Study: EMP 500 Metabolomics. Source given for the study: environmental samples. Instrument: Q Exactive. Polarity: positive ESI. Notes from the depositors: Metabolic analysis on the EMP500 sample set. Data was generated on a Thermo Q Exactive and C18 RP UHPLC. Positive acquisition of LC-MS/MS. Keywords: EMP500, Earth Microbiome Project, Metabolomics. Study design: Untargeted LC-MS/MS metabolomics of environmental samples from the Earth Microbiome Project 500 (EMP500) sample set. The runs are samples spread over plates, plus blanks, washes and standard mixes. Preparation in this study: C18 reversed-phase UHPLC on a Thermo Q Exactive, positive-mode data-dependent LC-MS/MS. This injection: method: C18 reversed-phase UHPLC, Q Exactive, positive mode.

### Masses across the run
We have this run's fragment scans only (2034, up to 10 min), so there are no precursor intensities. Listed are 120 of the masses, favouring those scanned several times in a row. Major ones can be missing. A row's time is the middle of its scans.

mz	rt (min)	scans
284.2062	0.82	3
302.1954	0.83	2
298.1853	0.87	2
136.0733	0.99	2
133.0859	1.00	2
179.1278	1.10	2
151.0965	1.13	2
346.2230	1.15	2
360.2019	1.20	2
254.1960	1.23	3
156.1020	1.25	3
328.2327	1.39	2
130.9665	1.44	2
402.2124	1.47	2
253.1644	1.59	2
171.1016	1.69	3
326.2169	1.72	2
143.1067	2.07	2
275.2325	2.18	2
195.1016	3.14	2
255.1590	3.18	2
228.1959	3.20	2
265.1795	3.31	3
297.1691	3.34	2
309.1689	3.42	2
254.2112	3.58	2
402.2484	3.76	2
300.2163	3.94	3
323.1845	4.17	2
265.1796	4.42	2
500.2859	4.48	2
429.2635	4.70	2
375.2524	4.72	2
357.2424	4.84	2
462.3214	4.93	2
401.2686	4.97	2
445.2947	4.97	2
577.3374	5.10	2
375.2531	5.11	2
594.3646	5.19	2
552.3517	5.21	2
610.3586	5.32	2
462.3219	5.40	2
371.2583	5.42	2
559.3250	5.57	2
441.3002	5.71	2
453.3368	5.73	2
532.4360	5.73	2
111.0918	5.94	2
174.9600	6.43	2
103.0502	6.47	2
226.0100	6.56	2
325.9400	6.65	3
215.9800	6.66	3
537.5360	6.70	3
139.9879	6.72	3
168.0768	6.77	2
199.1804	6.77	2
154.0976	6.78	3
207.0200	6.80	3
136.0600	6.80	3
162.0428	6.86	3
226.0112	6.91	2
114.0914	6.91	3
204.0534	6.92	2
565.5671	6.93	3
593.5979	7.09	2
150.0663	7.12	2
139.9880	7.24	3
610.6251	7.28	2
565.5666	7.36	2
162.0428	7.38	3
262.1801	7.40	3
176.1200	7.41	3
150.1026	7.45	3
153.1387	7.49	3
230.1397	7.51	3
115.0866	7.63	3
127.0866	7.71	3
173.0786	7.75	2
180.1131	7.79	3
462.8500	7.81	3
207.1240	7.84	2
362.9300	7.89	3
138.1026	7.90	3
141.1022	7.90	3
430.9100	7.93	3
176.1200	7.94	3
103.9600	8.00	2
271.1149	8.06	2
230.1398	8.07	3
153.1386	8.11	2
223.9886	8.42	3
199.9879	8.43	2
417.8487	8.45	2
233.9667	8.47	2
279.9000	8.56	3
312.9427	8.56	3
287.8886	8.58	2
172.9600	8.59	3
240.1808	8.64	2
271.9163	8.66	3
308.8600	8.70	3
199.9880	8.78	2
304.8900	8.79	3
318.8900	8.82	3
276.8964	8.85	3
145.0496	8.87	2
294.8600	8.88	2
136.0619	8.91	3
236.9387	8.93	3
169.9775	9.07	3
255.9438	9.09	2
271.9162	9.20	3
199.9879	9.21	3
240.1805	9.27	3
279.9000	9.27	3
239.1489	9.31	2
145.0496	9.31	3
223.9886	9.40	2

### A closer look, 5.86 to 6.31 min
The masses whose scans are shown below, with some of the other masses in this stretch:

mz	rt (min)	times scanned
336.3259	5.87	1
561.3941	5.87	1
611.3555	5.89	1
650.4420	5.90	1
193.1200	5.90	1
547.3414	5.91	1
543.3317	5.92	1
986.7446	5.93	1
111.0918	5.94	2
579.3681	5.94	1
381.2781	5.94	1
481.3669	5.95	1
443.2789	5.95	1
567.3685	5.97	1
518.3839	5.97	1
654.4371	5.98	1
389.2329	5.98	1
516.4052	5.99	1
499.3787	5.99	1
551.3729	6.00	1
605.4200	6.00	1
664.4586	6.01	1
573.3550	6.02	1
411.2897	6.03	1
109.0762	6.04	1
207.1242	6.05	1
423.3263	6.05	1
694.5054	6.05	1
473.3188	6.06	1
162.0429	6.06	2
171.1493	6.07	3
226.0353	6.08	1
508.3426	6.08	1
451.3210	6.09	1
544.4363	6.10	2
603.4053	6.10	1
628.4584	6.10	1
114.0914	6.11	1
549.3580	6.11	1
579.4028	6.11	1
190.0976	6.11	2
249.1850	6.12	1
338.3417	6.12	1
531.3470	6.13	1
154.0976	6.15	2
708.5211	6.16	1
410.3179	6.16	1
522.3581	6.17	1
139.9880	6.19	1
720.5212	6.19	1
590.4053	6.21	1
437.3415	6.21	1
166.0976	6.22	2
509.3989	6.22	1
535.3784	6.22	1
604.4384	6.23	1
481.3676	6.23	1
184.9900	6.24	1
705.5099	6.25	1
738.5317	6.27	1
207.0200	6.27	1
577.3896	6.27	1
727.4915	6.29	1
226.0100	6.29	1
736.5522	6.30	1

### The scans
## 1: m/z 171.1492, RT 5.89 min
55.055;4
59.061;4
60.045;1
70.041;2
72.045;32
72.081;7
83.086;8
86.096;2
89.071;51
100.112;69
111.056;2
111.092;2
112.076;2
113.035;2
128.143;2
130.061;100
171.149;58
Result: Ion C9H19N2O+, likely [M+H]+ of C9H18N2O; structure open. Confidence 0.92.
Fragment ions: 171.149: precursor; 100.112: C6H14N+ (loss of C3H5NO); 89.071: C3H9N2O+ (loss of C6H10); 83.086: C6H11+ (loss of C3H8N2O); 72.081: C4H10N+ (loss of C5H9NO); 72.045: C3H6NO+ (loss of C6H13N); 59.061: C2H7N2+

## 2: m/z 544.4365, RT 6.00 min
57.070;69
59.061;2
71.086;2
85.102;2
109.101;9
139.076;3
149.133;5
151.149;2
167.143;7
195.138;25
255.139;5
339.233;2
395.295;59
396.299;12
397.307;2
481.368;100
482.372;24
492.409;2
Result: Tentative composition C34H58NO4+. This scan alone may not settle the call. Confidence 0.66.
Fragment ions: 481.368: C32H49O3+; 255.139: C17H19O2+; 195.138: C12H19O2+; 167.143: C11H19O+; 149.133: C11H17+; 109.101: C8H13+; 57.070: C4H9+

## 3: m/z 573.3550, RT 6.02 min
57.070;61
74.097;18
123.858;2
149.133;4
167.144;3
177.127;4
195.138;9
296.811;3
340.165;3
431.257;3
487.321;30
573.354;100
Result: Tentative composition C35H50NaO5+. Another ion of the same compound would help confirm this. Confidence 0.68.
Fragment ions: 573.354: precursor; 195.138: C12H19O2+; 177.127: C12H17O+; 167.144: C11H19O+; 149.133: C11H17+; 57.070: C4H9+

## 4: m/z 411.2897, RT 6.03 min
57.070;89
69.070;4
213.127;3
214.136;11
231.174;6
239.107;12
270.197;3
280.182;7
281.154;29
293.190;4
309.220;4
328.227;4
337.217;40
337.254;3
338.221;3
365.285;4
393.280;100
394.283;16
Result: Ion formula C27H39O3+; adduct and structure open. Confidence 0.98.
Fragment ions: 393.280: C27H37O2+ (loss of H2O); 337.217: C23H29O2+ (loss of C4H10O); 293.190: C21H25O+; 281.154: C19H21O2+; 239.107: C16H15O2+; 231.174: C16H23O+; 214.136: C15H18O+•; 57.070: C4H9+

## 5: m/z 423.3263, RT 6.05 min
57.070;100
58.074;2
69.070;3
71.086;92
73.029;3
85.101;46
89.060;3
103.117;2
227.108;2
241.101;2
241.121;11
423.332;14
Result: Tentative composition C29H43O2+. Confidence 0.58.
Fragment ions: 241.121: C16H17O2+; 85.101: C6H13+; 71.086: C5H11+; 57.070: C4H9+

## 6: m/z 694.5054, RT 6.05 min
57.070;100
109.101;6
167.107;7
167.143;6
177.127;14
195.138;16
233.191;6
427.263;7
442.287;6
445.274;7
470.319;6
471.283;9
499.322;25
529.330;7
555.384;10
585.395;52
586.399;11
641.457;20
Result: Fragments with one fitting formula: 167.143 C11H19O+, 109.101 C8H13+, 57.070 C4H9+.

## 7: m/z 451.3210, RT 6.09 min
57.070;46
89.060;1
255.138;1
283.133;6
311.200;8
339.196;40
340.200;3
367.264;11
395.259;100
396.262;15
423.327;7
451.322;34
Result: Ion formula C30H43O3+; adduct and structure open. Confidence 0.99.
Fragment ions: 451.322: precursor; 423.327: C29H43O2+ (loss of CO); 395.259: C26H35O3+ (loss of C4H8); 367.264: C25H35O2+ (loss of C5H8O); 339.196: C22H27O3+; 311.200: C21H27O2+; 283.133: C18H19O3+; 57.070: C4H9+

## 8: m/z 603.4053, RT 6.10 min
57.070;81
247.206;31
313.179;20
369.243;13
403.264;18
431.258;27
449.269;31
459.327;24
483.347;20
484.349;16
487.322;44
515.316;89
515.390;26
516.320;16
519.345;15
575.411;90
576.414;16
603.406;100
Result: Candidate ion formulas, none certain: C39H55O5+ 0.28. Mass differences fit CO to 575.411. Fragments with one fitting formula: 57.070 C4H9+.

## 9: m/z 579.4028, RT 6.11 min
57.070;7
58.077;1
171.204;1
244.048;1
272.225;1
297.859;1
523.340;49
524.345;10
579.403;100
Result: Mass differences fit C4H8 to 523.340. Fragments with one fitting formula: 57.070 C4H9+.

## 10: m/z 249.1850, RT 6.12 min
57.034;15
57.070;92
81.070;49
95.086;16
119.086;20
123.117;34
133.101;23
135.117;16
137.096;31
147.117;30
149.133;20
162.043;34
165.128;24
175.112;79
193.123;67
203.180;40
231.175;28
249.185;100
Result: Ion formula C16H25O2+; adduct and structure open. Confidence 1.00.
Fragment ions: 249.185: precursor; 231.175: C16H23O+ (loss of H2O); 203.180: C15H23+ (loss of CH2O2); 193.123: C12H17O2+ (loss of C4H8); 175.112: C12H15O+ (loss of C4H10O); 165.128: C11H17O+ (loss of C5H8O); 149.133: C11H17+; 147.117: C11H15+; 137.096: C9H13O+; 135.117: C10H15+; 133.101: C10H13+; 123.117: C9H15+; 119.086: C9H11+; 95.086: C7H11+; 81.070: C6H9+; 57.070: C4H9+; 57.034: C3H5O+

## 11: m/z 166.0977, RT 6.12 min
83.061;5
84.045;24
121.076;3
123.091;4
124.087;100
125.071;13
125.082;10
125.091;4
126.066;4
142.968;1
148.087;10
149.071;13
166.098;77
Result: Ion formula C8H12N3O+; adduct and structure open. Confidence 1.00.
Fragment ions: 166.098: precursor; 149.071: C8H9N2O+ (loss of NH3); 148.087: C8H10N3+ (loss of H2O); 126.066: C5H8N3O+ (loss of C3H4); 125.071: C6H9N2O+ (loss of C2H3N); 124.087: C6H10N3+ (loss of C2H2O); 84.045: C4H6NO+ (loss of C4H6N2); 83.061: C4H7N2+ (loss of C4H5NO)

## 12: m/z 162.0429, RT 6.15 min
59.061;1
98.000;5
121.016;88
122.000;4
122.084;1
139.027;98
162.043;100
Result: Probably not a sample metabolite as such: calcium adduct ion, CaC2H10N4O2+. Confidence 0.67.

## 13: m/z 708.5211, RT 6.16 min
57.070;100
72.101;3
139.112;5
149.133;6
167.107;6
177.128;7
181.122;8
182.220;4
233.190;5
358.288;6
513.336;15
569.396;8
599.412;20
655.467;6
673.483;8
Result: Fragments with one fitting formula: 149.133 C11H17+, 57.070 C4H9+.

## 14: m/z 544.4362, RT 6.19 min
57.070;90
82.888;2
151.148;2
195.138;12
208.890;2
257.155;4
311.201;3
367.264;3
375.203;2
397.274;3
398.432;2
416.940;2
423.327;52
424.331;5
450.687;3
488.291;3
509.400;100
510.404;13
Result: Tentative composition C34H58NO4+. Confidence 0.70.
Fragment ions: 509.400: C34H53O3+ (loss of H2O + NH3); 257.155: C17H21O2+; 195.138: C12H19O2+; 57.070: C4H9+

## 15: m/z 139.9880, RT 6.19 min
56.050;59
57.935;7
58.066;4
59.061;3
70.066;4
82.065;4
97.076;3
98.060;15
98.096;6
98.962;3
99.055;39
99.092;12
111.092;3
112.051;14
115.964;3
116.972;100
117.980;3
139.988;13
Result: Likely inorganic or metal-containing ion. This scan alone may not settle the call. Confidence 0.78.

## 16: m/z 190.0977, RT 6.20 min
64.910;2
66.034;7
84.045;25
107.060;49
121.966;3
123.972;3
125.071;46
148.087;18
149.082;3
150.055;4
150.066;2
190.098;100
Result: Ion C10H12N3O+, likely [M+H]+ of C10H11N3O; structure open. Confidence 0.90.
Ranked candidates for C10H11N3O [M+H]+: Cc1cc(C)n2c(=O)cc(C)nc2n1 (in silico) 0.20; not listed 0.80
Fragment ions: 190.098: precursor; 150.066: C7H8N3O+ (loss of C3H4); 148.087: C8H10N3+ (loss of C2H2O); 125.071: C6H9N2O+ (loss of C4H3N); 107.060: C6H7N2+ (loss of C4H5NO); 84.045: C4H6NO+; 66.034: C4H4N+

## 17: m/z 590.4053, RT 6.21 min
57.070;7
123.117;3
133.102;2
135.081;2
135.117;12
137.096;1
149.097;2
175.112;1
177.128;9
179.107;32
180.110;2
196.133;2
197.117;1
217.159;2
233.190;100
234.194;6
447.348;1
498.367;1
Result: Fragments with one fitting formula: 135.117 C10H15+, 57.070 C4H9+.

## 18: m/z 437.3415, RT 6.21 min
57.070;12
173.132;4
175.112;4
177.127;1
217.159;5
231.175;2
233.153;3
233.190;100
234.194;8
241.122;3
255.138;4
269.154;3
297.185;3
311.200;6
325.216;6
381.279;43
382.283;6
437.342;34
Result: Ion formula C30H45O2+; adduct and structure open. Confidence 0.98.
Ranked candidates for C30H44O2 [M+H]+: COc1c(C(C)(C)C)cc(C=C2C=C(C(C)(C)C)C(=O)C(C(C)(C)C)=C2)cc1C(C)(C)C 0.17; CC(C)(C)c1cc(C=Cc2cc(C(C)(C)C)c(O)c(C(C)(C)C)c2)cc(C(C)(C)C)c1O 0.10; not listed 0.73
Fragment ions: 437.342: precursor; 381.279: C26H37O2+ (loss of C4H8); 325.216: C22H29O2+; 311.200: C21H27O2+; 233.190: C16H25O+; 217.159: C15H21O+; 175.112: C12H15O+; 57.070: C4H9+

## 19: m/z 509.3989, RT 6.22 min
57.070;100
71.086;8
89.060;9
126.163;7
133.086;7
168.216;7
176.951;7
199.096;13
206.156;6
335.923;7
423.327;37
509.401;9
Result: Tentative composition C27H58O6P+. This scan alone may not settle the call. Confidence 0.68.
Fragment ions: 509.401: precursor; 71.086: C5H11+; 57.070: C4H9+

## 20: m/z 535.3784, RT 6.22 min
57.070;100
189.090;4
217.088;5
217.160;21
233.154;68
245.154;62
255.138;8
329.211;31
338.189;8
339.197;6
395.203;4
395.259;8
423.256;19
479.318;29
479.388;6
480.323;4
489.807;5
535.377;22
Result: Candidate ion formulas, none certain: C35H51O4+ 0.55. Assuming C35H51O4+: assigned product ions: 479.388 C33H51O2+, 479.318 C31H43O4+, 395.259 C26H35O3+, 339.197 C22H27O3+, 329.211 C21H29O3+, 255.138 C17H19O2+, 245.154 C16H21O2+, 233.154 C15H21O2+, 217.160 C15H21O+, 57.070 C4H9+. Mass differences fit C4H8 to 479.318.

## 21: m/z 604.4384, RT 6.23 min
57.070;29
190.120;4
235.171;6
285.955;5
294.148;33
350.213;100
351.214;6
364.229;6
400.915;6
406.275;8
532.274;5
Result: Candidate ion formulas, none certain: C39H58NO4+ 0.12. Fragments with one fitting formula: 57.070 C4H9+.

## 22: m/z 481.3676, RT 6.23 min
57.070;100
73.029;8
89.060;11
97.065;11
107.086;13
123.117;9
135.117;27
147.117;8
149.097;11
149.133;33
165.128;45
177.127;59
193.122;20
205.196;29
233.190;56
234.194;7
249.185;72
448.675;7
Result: Candidate ion formulas, none certain: C32H49O3+ 0.74. Assuming C32H49O3+: assigned ions: 249.185 C16H25O2+, 233.190 C16H25O+, 205.196 C15H25+, 193.122 C12H17O2+, 177.127 C12H17O+, 165.128 C11H17O+, 149.133 C11H17+, 149.097 C10H13O+, 147.117 C11H15+, 135.117 C10H15+, 123.117 C9H15+, 107.086 C8H11+, 97.065 C6H9O+, 73.029 C3H5O2+, 57.070 C4H9+.

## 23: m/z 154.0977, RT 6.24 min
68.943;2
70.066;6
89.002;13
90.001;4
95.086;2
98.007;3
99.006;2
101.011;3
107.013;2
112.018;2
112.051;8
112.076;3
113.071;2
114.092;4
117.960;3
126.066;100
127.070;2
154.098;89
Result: Ion formula C7H12N3O+; adduct and structure open. Confidence 1.00.
Fragment ions: 154.098: precursor; 126.066: C5H8N3O+ (loss of C2H4); 112.051: C4H6N3O+ (loss of C3H6); 70.066: C4H8N+ (loss of C3H4N2O)

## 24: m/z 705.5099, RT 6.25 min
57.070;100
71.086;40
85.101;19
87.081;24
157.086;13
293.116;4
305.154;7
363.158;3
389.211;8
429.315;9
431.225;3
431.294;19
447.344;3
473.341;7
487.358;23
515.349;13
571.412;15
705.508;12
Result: Tentative composition C45H69O6+. Confidence 0.53.
Fragment ions: 705.508: precursor; 571.412: C39H55O3+; 487.358: C34H47O2+; 473.341: C33H45O2+; 431.294: C30H39O2+; 429.315: C31H41O+; 389.211: C26H29O3+; 305.154: C21H21O2+; 157.086: C8H13O3+; 87.081: C5H11O+; 85.101: C6H13+; 71.086: C5H11+; 57.070: C4H9+

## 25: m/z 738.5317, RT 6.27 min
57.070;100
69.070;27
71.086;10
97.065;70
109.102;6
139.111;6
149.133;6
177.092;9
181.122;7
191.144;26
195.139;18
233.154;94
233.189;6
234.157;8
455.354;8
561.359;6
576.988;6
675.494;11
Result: Fragments with one fitting formula: 149.133 C11H17+, 109.102 C8H13+, 71.086 C5H11+, 69.070 C5H9+, 57.070 C4H9+.

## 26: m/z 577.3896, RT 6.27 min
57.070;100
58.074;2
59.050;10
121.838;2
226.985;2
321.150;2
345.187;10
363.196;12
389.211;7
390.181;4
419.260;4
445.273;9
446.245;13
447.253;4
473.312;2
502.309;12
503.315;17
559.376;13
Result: Candidate ion formulas, none certain: C37H53O5+ 0.89. Assuming C37H53O5+: assigned product ions: 559.376 C37H51O4+, 503.315 C33H43O4+, 447.253 C29H35O4+, 445.273 C30H37O3+, 389.211 C26H29O3+, 363.196 C24H27O3+, 345.187 C24H25O2+, 59.050 C3H7O+, 57.070 C4H9+.

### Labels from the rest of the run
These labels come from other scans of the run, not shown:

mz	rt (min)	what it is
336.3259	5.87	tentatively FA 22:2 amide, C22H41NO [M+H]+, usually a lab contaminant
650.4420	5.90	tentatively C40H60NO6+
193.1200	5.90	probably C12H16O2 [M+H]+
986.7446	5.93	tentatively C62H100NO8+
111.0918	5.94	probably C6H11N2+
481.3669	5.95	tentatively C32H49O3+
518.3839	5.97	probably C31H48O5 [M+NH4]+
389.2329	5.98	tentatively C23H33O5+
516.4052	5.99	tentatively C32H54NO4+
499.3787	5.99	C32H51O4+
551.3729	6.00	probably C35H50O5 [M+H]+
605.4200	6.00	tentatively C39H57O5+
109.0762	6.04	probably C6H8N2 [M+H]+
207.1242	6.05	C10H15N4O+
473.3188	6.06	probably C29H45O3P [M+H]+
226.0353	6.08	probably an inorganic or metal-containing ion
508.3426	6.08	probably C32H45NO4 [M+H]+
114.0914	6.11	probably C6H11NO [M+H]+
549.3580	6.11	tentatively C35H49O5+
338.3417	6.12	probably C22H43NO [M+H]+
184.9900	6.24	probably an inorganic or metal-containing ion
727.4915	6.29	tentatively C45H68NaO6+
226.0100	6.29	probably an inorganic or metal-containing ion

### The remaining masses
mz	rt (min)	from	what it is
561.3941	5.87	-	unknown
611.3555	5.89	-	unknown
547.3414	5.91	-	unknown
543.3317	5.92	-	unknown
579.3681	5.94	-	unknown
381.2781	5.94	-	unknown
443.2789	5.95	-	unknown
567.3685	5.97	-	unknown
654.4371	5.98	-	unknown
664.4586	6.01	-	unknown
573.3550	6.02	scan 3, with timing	probably [M+Na]+ of the molecule that gives 551.3729 (C35H50O5)
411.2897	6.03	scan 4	C27H39O3+
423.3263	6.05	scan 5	tentatively C29H43O2+
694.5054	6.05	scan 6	unknown
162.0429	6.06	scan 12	probably a calcium adduct ion
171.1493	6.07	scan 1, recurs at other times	probably C9H18N2O [M+H]+ (perhaps background, or a peak's tail)
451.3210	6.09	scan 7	C30H43O3+
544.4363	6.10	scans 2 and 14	tentatively C34H58NO4+
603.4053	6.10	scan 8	unknown
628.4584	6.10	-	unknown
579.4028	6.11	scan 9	unknown
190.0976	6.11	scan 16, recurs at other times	probably C10H11N3O [M+H]+ (perhaps background, or a peak's tail)
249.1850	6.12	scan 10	C16H25O2+
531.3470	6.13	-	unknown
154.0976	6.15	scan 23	C7H12N3O+
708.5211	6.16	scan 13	unknown
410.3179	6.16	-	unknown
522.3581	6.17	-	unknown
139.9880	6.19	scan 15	probably an inorganic or metal-containing ion
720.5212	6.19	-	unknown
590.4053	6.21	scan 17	unknown
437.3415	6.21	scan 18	C30H45O2+
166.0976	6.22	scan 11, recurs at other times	C8H12N3O+ (perhaps background, or a peak's tail)
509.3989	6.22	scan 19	tentatively C27H58O6P+
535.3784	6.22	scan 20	unknown
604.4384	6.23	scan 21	unknown
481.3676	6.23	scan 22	unknown
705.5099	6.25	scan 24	tentatively C45H69O6+
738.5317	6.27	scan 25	unknown
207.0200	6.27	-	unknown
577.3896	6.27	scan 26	unknown
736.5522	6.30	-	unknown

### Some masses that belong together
- At 6.00 min, 2 masses probably come from one molecule, C35H50O5: 551.3729 [M+H]+ and 573.3550 [M+Na]+.